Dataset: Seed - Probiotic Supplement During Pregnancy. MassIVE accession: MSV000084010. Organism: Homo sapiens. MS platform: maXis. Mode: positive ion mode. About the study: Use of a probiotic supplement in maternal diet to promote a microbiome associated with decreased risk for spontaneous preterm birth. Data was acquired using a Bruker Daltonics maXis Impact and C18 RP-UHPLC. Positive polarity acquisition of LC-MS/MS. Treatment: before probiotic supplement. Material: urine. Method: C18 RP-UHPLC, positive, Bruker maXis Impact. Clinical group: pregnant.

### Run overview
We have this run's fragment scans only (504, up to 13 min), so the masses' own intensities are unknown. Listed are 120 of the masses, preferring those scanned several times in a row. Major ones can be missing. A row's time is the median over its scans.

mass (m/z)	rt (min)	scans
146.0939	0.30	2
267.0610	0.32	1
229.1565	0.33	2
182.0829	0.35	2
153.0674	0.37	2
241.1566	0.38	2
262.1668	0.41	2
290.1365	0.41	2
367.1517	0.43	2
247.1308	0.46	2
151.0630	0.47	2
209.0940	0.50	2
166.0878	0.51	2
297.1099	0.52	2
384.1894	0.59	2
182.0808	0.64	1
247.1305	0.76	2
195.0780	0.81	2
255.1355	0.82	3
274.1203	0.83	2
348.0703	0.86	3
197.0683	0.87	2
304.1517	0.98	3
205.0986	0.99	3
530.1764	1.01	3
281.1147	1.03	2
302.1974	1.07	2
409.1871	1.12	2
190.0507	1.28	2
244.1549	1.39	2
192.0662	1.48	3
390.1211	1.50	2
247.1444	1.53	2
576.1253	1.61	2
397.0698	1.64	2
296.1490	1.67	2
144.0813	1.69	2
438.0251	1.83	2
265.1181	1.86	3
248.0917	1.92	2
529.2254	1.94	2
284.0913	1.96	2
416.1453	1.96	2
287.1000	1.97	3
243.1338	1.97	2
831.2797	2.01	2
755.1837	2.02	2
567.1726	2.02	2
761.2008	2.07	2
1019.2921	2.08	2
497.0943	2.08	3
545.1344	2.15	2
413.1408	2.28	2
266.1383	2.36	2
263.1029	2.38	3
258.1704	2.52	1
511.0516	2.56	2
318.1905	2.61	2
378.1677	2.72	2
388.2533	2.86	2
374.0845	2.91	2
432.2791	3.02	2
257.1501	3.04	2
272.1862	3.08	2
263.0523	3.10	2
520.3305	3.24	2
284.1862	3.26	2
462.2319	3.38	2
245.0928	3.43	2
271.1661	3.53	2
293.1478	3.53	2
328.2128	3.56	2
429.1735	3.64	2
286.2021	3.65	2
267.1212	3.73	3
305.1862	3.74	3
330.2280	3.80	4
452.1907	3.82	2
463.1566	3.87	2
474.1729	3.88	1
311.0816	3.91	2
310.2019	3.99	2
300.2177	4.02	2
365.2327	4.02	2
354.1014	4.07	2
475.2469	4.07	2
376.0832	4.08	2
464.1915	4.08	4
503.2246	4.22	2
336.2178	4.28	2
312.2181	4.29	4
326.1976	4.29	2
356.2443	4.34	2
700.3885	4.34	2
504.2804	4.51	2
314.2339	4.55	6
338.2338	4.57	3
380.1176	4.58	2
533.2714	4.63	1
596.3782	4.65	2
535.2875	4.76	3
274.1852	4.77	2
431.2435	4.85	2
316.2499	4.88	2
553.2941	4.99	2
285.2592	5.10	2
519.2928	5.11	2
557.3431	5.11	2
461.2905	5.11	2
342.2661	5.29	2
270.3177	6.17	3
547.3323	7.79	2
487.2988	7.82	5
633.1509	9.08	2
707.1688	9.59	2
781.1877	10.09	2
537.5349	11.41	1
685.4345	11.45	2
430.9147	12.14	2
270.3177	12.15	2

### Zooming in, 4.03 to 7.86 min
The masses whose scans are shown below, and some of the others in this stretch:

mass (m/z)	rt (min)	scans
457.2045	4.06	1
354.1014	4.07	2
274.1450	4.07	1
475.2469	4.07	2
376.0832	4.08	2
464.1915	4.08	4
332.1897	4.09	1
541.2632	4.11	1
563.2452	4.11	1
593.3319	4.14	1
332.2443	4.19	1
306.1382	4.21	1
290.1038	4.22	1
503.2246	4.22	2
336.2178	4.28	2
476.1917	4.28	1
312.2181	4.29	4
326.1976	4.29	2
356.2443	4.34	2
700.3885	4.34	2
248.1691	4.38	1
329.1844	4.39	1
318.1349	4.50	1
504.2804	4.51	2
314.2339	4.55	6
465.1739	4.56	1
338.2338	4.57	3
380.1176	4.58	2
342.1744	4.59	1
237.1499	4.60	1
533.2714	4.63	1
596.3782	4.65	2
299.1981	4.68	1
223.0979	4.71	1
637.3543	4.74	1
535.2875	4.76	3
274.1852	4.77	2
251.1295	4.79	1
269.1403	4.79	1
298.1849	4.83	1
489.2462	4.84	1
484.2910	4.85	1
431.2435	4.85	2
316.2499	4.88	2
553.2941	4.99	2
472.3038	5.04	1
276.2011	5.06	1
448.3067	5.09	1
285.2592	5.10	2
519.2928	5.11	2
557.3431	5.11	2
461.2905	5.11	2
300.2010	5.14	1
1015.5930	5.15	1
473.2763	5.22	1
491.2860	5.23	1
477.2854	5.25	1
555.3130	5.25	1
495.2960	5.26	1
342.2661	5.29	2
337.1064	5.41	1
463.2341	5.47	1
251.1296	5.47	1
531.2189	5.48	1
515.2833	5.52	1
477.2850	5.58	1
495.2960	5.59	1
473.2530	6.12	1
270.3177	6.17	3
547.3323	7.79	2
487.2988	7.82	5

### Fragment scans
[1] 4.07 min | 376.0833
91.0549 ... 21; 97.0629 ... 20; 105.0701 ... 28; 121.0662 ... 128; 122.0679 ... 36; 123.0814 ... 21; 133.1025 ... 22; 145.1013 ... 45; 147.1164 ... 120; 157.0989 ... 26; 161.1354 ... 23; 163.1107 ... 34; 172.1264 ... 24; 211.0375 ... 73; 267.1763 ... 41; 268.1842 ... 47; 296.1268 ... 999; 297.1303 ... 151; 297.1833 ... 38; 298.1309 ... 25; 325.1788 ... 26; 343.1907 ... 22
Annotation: C16H19NNaO6S+; most likely C16H19NO6S as [M+Na]+. No structure assigned. Another ion of the same compound would help confirm this. Confidence 0.93.

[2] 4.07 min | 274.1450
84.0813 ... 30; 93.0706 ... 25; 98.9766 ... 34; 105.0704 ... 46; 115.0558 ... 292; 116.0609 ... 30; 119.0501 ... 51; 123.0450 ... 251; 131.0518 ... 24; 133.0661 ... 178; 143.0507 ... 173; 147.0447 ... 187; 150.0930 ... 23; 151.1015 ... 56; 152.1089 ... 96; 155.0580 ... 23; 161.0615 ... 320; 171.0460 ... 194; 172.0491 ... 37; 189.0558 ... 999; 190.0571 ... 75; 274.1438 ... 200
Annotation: Ion formula C16H20NO3+; adduct and structure open. Confidence 1.00.

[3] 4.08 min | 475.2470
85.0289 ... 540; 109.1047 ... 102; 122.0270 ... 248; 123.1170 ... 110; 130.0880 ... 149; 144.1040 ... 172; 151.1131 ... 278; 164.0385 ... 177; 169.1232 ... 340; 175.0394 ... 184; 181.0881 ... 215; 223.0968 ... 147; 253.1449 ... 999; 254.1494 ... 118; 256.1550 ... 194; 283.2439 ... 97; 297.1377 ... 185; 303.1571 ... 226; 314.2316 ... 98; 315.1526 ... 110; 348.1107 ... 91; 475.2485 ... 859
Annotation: C22H39N2O7S+; most likely C22H38N2O7S as [M+H]+. No structure assigned. Confidence 0.76.
Ranked candidates for C22H38N2O7S [M+H]+:
17% CCCCCC=CC(CC(=O)OC(CC(=O)[O-])C[N+](C)(C)C)SCC(NC(C)=O)C(=O)O (in silico)
83% other

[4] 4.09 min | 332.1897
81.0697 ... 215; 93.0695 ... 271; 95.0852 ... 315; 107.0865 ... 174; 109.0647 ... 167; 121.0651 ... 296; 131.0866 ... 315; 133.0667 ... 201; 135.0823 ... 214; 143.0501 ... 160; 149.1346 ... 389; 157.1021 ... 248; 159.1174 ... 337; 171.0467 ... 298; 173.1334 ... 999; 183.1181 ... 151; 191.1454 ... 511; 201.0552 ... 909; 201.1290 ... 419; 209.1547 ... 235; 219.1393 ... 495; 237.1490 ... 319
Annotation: Ion formula C16H30NO4S+; adduct and structure open. Confidence 0.90.

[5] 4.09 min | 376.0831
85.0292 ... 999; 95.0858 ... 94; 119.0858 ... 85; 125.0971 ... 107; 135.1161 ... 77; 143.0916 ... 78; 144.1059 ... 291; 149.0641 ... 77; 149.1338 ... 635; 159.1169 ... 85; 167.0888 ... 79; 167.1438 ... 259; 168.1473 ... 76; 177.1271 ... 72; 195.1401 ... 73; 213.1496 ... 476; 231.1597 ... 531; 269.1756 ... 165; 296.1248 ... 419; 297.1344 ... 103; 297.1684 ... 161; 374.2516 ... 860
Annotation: Ion formula C16H19NNaO6S+; adduct and structure open. Another ion of the same compound would help confirm this.

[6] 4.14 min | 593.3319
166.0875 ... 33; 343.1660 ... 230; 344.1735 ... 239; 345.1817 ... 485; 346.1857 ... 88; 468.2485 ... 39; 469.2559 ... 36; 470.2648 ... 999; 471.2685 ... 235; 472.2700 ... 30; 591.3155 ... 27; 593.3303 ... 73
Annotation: C33H45N4O6+; most likely C33H44N4O6 as [M+H]+. No structure assigned. Confidence 0.99. Class: Tetrapyrroles and derivatives.
Ranked candidates for C33H44N4O6 [M+H]+:
49% Urobilinogen, CCC1=C(C)C(Cc2[nH]c(Cc3[nH]c(CC4NC(=O)C(C)=C4CC)c(C)c3CCC(=O)O)c(CCC(=O)O)c2C)NC1=O
3% CCC1=C(C)C(Cc2[nH]c(Cc3[nH]c(CC4NC(=O)C(CC)=C4C)c(C)c3CCC(=O)O)c(CCC(=O)O)c2C)NC1=O
3% CCC=C(C)C(Cc1[nH]c(C=C2N=C(CC3NC(=O)C(C)=C3CC)C(C)=C2CCC(=O)O)c(CCC(=O)O)c1C)NC=O
45% other

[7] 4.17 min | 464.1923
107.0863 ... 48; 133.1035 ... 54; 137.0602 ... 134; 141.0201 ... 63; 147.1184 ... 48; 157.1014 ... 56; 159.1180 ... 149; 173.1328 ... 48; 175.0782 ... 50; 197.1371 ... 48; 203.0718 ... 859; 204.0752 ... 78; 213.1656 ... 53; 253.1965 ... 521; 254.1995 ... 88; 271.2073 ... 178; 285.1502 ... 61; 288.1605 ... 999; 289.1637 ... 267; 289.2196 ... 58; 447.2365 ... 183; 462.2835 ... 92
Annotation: Best ion formula, uncertain: C23H30NO9+. A better scan would help confirm this. Confidence 0.78.

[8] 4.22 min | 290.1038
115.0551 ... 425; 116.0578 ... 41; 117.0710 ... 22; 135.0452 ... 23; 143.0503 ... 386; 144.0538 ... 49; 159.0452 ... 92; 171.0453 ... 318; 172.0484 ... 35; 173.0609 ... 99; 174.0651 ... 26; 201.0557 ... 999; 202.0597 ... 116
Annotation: Ion formula C15H16NO5+; adduct and structure open. Confidence 0.97. Class: Carboxylic acids and derivatives.

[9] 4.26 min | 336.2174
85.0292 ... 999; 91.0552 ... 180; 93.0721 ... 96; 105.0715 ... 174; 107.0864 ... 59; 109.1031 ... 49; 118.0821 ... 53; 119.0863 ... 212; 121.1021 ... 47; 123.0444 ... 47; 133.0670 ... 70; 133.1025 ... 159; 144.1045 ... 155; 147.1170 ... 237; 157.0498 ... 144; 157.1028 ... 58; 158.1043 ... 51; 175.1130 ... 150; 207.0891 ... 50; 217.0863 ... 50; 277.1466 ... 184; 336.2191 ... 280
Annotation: Tentatively the lipid CAR 12:4 (C19H29NO4, [M+H]+). Confidence 0.63.

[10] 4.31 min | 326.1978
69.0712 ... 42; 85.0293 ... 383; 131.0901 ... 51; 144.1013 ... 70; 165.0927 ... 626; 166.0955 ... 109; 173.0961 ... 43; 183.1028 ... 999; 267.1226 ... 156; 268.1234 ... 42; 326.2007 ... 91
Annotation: Best ion formula, uncertain: C17H28NO5+. Confidence 0.88.

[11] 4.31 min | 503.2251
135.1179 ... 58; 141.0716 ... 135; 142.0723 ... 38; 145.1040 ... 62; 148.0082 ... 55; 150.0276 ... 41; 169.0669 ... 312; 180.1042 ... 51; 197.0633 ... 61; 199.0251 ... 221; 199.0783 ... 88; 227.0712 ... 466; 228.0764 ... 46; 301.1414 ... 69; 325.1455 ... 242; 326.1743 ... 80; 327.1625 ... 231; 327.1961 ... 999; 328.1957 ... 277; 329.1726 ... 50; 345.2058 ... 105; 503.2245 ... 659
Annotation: C25H36NaO9+; most likely C25H36O9 as [M+Na]+. No structure assigned. A better scan would help confirm this. Confidence 0.84.
Ranked candidates for C25H36O9 [M+Na]+:
18% 11-Oxo-androsterone glucuronide, CC12CC(=O)C3C(CCC4CC(OC5OC(C(=O)O)C(O)C(O)C5O)CCC43C)C1CCC2=O
82% other

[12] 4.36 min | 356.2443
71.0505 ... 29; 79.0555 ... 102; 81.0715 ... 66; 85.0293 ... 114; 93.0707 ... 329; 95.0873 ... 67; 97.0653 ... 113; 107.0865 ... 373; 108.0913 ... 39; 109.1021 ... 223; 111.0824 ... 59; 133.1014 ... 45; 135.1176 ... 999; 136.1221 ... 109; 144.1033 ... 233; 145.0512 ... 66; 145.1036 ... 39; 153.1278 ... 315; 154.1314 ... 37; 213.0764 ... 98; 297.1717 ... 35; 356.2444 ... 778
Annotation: C19H34NO5+; most likely C19H33NO5 as [M+H]+. No structure assigned. Confidence 0.71.

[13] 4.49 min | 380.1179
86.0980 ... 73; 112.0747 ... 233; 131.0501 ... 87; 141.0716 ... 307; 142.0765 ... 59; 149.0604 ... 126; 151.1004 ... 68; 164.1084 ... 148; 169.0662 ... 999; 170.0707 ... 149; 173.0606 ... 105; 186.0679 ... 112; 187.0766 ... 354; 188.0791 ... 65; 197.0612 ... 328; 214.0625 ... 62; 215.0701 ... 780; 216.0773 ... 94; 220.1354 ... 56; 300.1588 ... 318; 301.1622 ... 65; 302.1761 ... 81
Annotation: C18H22NO6S+; most likely C18H21NO6S as [M+H]+. No structure assigned. Confidence 0.92.

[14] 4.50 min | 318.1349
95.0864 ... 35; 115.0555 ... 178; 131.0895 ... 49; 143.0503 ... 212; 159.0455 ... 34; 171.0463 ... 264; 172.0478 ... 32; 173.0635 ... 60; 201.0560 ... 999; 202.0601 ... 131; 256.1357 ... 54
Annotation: Ion formula C17H20NO5+; adduct and structure open. Confidence 1.00.

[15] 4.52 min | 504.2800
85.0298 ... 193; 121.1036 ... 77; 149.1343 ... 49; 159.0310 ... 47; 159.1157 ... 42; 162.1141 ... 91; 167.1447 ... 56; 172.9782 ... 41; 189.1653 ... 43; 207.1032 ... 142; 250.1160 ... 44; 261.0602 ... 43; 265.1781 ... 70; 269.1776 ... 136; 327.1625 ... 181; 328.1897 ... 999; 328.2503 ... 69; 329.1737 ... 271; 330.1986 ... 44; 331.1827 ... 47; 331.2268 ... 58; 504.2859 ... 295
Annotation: Fragments with one fitting formula: 121.1036 C9H13+, 85.0298 C4H5O2+.

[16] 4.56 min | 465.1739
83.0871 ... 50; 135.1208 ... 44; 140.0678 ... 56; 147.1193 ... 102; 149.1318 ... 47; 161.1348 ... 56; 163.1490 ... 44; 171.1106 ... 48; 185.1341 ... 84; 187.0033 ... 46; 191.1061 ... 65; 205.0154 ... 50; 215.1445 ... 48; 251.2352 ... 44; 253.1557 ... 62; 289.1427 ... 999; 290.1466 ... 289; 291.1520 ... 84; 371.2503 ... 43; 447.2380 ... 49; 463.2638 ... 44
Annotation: Mass differences fit C6H8O6 to 289.1427. Fragments with one fitting formula: 83.0871 C6H11+.

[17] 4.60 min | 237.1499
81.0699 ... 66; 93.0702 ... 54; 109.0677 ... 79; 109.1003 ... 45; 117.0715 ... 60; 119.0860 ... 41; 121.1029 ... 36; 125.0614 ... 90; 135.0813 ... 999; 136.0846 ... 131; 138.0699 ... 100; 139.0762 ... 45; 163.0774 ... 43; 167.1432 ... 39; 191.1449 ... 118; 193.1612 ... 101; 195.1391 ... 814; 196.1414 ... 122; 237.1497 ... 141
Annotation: Ion formula C14H21O3+; adduct and structure open. Confidence 1.00.

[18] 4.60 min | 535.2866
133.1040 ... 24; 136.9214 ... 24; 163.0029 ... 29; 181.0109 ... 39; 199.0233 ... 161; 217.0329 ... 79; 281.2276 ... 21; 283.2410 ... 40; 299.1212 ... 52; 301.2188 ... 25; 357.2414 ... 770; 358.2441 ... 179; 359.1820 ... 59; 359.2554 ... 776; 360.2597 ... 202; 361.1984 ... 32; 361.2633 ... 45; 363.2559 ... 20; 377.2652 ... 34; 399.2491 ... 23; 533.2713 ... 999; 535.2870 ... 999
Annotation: Best ion formula, uncertain: C27H42NaO9+. What was isolated is the M+2 isotope of that ion. Confidence 0.70.

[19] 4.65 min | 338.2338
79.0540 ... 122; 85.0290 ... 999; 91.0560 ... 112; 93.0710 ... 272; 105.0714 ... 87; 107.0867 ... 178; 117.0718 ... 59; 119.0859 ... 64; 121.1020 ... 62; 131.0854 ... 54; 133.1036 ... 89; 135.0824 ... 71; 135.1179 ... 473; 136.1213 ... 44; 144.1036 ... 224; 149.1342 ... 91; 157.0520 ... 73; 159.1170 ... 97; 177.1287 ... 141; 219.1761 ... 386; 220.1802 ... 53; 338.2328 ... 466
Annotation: C19H32NO4+; most likely C19H31NO4 as [M+H]+. No structure assigned. Confidence 0.77.

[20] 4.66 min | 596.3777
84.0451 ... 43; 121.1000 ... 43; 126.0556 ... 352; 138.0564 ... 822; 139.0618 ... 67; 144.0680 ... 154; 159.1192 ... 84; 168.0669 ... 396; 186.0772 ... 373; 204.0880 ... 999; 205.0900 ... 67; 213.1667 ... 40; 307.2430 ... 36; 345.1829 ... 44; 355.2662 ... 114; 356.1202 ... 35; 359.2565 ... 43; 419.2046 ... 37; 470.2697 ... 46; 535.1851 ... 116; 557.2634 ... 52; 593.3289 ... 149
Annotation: Tentatively CC(=O)NC1C(OC2CC3C4CCC(C(C)CCC(=O)O)C4(C)CCC3C3(C)CCC(O)CC23)OC(CO)C(O)C1O or a related isomer (C32H53NO9, [M+H]+). Confidence 0.52. Class: Steroids and steroid derivatives.
Ranked candidates for C32H53NO9 [M+H]+:
11% CC(=O)NC1C(OC2CC3C4CCC(C(C)CCC(=O)O)C4(C)CCC3C3(C)CCC(O)CC23)OC(CO)C(O)C1O
8% CC(=O)NC1C(OC2CCC3(C)C(C2)CC(O)C2C3CCC3(C)C(C(C)CCC(=O)O)CCC23)OC(CO)C(O)C1O
5% CC(=O)NC1C(OC2CC3CC(O)CCC3(C)C3CCC4(C)C(C(C)CCC(=O)O)CCC4C23)OC(CO)C(O)C1O
5% CC(=O)NC1C(OC2CCC3(C)C(CCC4C3CC(O)C3(C)C(C(C)CCC(=O)O)CCC43)C2)OC(CO)C(O)C1O
4% CC(=O)NC1C(OC2CCC3(C)C(C2)C(O)CC2C4CCC(C(C)CCC(=O)O)C4(C)CCC23)OC(CO)C(O)C1O
67% other

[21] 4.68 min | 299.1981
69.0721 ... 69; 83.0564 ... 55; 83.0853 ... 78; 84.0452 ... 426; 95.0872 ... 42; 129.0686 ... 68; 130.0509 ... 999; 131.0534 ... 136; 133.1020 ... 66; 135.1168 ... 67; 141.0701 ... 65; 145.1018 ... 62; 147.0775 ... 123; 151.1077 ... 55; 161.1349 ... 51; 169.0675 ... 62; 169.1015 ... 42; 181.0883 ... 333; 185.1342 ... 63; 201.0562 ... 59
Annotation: C15H27N2O4+; most likely C15H26N2O4 as [M+H]+. No structure assigned. Confidence 0.91. Class: Carboxylic acids and derivatives.

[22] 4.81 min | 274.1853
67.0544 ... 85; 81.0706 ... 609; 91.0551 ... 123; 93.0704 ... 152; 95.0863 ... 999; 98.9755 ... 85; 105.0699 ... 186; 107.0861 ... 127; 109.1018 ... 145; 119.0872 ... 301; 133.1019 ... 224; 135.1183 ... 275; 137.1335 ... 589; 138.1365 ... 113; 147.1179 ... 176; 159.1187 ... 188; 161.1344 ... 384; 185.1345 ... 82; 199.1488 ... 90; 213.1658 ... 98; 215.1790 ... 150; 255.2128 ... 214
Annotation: Best ion formula, uncertain: C14H28NO2S+. Confidence 0.71.

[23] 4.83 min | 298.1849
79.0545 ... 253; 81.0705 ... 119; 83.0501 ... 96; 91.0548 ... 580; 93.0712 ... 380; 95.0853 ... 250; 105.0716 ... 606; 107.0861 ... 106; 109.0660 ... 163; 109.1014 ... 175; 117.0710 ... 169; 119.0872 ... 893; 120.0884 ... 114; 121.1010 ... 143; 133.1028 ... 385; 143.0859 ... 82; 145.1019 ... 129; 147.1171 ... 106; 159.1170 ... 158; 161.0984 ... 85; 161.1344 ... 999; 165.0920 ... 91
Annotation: Best ion formula, uncertain: C12H28NO7+. This spectrum alone may not be enough to confirm it. Confidence 0.62.

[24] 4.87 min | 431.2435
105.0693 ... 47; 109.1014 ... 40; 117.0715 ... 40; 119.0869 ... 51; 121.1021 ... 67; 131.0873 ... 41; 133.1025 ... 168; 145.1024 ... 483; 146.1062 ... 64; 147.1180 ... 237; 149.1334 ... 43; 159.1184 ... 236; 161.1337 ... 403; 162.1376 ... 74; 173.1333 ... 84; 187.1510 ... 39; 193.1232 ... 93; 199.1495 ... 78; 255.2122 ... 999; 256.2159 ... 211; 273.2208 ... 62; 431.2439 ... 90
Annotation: Likely Androsterone glucuronide, CC12CCC3C(CCC4CC(OC5OC(C(=O)O)C(O)C(O)C5O)CCC43C)C1CCC2=O or a close isomer (C25H38O8, [M+H-2H2O]+). Confidence 0.82. Class: Steroids and steroid derivatives.

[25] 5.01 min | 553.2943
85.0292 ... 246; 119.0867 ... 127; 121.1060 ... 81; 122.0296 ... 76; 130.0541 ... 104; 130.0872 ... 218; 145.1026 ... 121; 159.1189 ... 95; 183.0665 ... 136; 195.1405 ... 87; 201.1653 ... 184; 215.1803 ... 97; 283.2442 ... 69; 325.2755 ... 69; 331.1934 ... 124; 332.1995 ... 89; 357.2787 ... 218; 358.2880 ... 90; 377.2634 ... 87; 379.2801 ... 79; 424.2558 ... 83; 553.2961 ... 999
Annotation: Mass differences fit C5H7NO3 to 424.2558, C6H8O6 to 377.2634.

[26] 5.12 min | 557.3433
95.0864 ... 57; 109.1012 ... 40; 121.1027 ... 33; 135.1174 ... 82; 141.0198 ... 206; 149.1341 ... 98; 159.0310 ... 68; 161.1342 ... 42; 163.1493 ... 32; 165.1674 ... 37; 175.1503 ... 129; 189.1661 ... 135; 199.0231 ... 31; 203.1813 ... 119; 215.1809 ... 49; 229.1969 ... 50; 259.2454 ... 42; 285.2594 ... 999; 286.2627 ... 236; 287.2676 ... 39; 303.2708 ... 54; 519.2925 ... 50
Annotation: C28H49N2O9+; most likely C28H45NO9 as [M+NH4]+. No structure assigned. Confidence 0.76.
Ranked candidates for C28H45NO9 [M+NH4]+:
7% CC(OC1OC(C(=O)O)C(O)C(O)C1O)C1CCC2C3CCC4CC(OC(N)=O)CCC4(C)C3CCC12C (in silico)
3% CC(OC(N)=O)C1CCC2C3CCC4CC(OC5OC(C(=O)O)C(O)C(O)C5O)CCC4(C)C3CCC12C (in silico)
90% other

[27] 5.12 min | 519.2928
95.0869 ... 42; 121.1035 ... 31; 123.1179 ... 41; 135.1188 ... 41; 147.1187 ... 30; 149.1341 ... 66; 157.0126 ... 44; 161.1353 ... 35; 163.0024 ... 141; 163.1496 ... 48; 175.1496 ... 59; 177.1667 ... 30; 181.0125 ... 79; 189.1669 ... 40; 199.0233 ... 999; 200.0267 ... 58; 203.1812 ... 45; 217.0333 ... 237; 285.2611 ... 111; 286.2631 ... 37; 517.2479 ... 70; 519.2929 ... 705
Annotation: Ion formula C27H44NaO8+; adduct and structure open. Confidence 1.00. Class: Steroids and steroid derivatives.

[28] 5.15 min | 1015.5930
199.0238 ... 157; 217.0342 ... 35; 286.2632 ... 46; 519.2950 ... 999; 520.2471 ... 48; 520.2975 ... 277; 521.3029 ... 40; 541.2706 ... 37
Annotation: Ion formula C54H88NaO16+; adduct and structure open. Confidence 0.97. Class: Steroids and steroid derivatives.

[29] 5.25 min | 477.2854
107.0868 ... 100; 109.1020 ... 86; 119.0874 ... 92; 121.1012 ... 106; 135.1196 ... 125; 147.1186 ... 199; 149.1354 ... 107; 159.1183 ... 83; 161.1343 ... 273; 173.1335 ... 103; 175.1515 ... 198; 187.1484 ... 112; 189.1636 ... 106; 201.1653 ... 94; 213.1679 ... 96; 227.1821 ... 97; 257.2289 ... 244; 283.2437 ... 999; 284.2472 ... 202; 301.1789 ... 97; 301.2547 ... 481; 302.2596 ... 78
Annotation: Best ion formula, uncertain: C27H41O7+. Confidence 0.72. Class: Steroids and steroid derivatives.

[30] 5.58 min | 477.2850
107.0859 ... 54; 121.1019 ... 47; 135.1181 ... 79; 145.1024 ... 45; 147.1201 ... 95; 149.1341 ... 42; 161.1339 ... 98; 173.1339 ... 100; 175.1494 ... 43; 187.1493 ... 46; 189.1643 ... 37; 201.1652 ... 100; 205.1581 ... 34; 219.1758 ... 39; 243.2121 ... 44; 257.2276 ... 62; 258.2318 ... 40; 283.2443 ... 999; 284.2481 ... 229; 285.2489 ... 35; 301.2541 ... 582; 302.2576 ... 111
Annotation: Best ion formula, uncertain: C27H41O7+. Confidence 0.72. Class: Steroids and steroid derivatives.

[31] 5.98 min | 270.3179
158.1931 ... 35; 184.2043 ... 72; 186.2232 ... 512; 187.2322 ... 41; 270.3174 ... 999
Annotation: Ion formula C18H40N+; adduct and structure open. Confidence 0.96. Class: Organonitrogen compounds. A better scan would help confirm this.

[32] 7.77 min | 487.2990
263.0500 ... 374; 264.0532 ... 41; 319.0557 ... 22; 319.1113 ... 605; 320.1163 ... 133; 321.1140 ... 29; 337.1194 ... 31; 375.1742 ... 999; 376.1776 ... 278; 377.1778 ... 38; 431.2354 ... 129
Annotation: Tentatively CC(C)(C)c1cc2c(c(C(C)(C)C)c1)OP(=O)(O)Oc1c(cc(C(C)(C)C)cc1C(C)(C)C)C2 (C29H43O4P, [M+H]+). Confidence 0.58. Class: Organic phosphoric acids and derivatives.
Ranked candidates for C29H43O4P [M+H]+:
58% CC(C)(C)c1cc2c(c(C(C)(C)C)c1)OP(=O)(O)Oc1c(cc(C(C)(C)C)cc1C(C)(C)C)C2
42% other

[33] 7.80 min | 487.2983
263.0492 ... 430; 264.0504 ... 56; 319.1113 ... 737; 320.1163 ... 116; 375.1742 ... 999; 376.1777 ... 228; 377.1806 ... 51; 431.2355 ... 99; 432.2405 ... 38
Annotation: Tentatively CC(C)(C)c1cc2c(c(C(C)(C)C)c1)OP(=O)(O)Oc1c(cc(C(C)(C)C)cc1C(C)(C)C)C2 (C29H43O4P, [M+H]+). Confidence 0.58. Class: Organic phosphoric acids and derivatives.
Ranked candidates for C29H43O4P [M+H]+:
58% CC(C)(C)c1cc2c(c(C(C)(C)C)c1)OP(=O)(O)Oc1c(cc(C(C)(C)C)cc1C(C)(C)C)C2
42% other

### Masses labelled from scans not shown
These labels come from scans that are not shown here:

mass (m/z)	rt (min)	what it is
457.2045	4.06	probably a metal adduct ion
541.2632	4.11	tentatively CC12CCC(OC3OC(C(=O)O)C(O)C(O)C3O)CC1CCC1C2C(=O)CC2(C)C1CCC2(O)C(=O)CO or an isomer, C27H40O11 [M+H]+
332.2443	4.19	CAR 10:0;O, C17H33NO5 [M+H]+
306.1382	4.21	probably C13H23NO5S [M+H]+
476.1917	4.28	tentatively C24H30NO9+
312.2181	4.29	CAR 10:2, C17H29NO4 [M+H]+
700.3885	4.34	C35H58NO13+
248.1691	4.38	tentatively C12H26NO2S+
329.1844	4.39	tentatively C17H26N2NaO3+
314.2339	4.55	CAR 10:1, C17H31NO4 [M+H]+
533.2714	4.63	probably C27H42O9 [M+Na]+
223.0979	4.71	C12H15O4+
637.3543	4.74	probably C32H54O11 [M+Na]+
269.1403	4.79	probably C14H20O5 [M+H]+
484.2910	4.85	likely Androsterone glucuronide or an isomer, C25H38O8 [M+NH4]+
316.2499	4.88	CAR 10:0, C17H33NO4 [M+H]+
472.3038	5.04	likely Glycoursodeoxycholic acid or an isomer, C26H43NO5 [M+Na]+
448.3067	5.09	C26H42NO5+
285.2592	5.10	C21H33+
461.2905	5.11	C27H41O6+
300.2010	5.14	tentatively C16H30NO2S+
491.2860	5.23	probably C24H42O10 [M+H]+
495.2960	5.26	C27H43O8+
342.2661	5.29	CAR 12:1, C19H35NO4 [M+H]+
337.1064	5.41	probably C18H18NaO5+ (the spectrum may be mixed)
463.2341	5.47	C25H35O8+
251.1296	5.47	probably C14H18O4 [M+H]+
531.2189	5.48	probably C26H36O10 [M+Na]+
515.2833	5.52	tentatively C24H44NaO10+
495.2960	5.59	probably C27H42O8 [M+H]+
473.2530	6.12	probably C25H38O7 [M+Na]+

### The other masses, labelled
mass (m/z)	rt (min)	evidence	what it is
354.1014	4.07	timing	probably [M+H]+ of the molecule that gives 376.0832 (C16H19NO6S)
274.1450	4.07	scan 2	C16H20NO3+
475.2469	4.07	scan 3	probably C22H38N2O7S [M+H]+
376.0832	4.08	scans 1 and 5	probably C16H19NO6S [M+Na]+
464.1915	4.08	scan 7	tentatively C23H30NO9+
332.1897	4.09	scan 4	C16H30NO4S+
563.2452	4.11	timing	probably [M+Na]+ of the molecule that gives 541.2632 (C27H40O11)
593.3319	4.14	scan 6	probably C33H44N4O6 [M+H]+
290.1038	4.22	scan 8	C15H16NO5+
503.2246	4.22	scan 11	probably C25H36O9 [M+Na]+
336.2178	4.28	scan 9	tentatively CAR 12:4, C19H29NO4 [M+H]+
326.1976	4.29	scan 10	tentatively C17H28NO5+
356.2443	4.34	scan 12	probably C19H33NO5 [M+H]+
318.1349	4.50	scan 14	C17H20NO5+
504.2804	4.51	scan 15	no label
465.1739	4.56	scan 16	no label
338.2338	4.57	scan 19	probably C19H31NO4 [M+H]+
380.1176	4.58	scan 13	probably C18H21NO6S [M+H]+
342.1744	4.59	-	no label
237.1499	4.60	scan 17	C14H21O3+
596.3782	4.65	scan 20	tentatively CC(=O)NC1C(OC2CC3C4CCC(C(C)CCC(=O)O)C4(C)CCC3C3(C)CCC(O)CC23)OC(CO)C(O)C1O or an isomer, C32H53NO9 [M+H]+
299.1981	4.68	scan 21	probably C15H26N2O4 [M+H]+
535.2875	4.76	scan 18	perhaps an isotope peak of C27H42NaO9+
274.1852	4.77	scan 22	tentatively C14H28NO2S+
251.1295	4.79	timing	probably [M+H-H2O]+ of the molecule that gives 269.1403 (C14H20O5)
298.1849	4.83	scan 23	tentatively C12H28NO7+
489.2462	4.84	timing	probably [M+Na]+ of the molecule that gives 484.2910 (likely Androsterone glucuronide or an isomer)
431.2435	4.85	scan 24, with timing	probably [M+H-2H2O]+ of the molecule that gives 484.2910 (likely Androsterone glucuronide or an isomer)
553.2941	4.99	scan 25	no label
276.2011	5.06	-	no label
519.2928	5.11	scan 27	C27H44NaO8+
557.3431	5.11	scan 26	probably C28H45NO9 [M+NH4]+
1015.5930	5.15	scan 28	C54H88NaO16+
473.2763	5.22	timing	probably [M+H-H2O]+ of the molecule that gives 491.2860 (C24H42O10)
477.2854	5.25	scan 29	tentatively C27H41O7+
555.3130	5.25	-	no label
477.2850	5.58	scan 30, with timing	probably [M+H-H2O]+ of the molecule that gives 495.2960 (C27H42O8)
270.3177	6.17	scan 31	probably C18H40N+
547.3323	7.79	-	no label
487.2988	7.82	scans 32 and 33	tentatively CC(C)(C)c1cc2c(c(C(C)(C)C)c1)OP(=O)(O)Oc1c(cc(C(C)(C)C)cc1C(C)(C)C)C2, C29H43O4P [M+H]+, usually a lab contaminant

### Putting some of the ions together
- At 4.08 min, 2 masses probably come from one molecule, C16H19NO6S: 376.0832 [M+Na]+ and 354.1014 [M+H]+.
- At 4.11 min, 2 masses probably come from one molecule, tentatively CC12CCC(OC3OC(C(=O)O)C(O)C(O)C3O)CC1CCC1C2C(=O)CC2(C)C1CCC2(O)C(=O)CO or an isomer (C27H40O11): 541.2632 [M+H]+ and 563.2452 [M+Na]+.
- At 4.79 min, 2 masses probably come from one molecule, C14H20O5: 269.1403 [M+H]+ and 251.1295 [M+H-H2O]+.
- At 4.85 min, 3 masses probably come from one molecule, likely Androsterone glucuronide or an isomer (C25H38O8): 484.2910 [M+NH4]+, 489.2462 [M+Na]+ and 431.2435 [M+H-2H2O]+.
- At 5.23 min, 2 masses probably come from one molecule, C24H42O10: 491.2860 [M+H]+ and 473.2763 [M+H-H2O]+.
- At 5.59 min, 2 masses probably come from one molecule, C27H42O8: 495.2960 [M+H]+ and 477.2850 [M+H-H2O]+.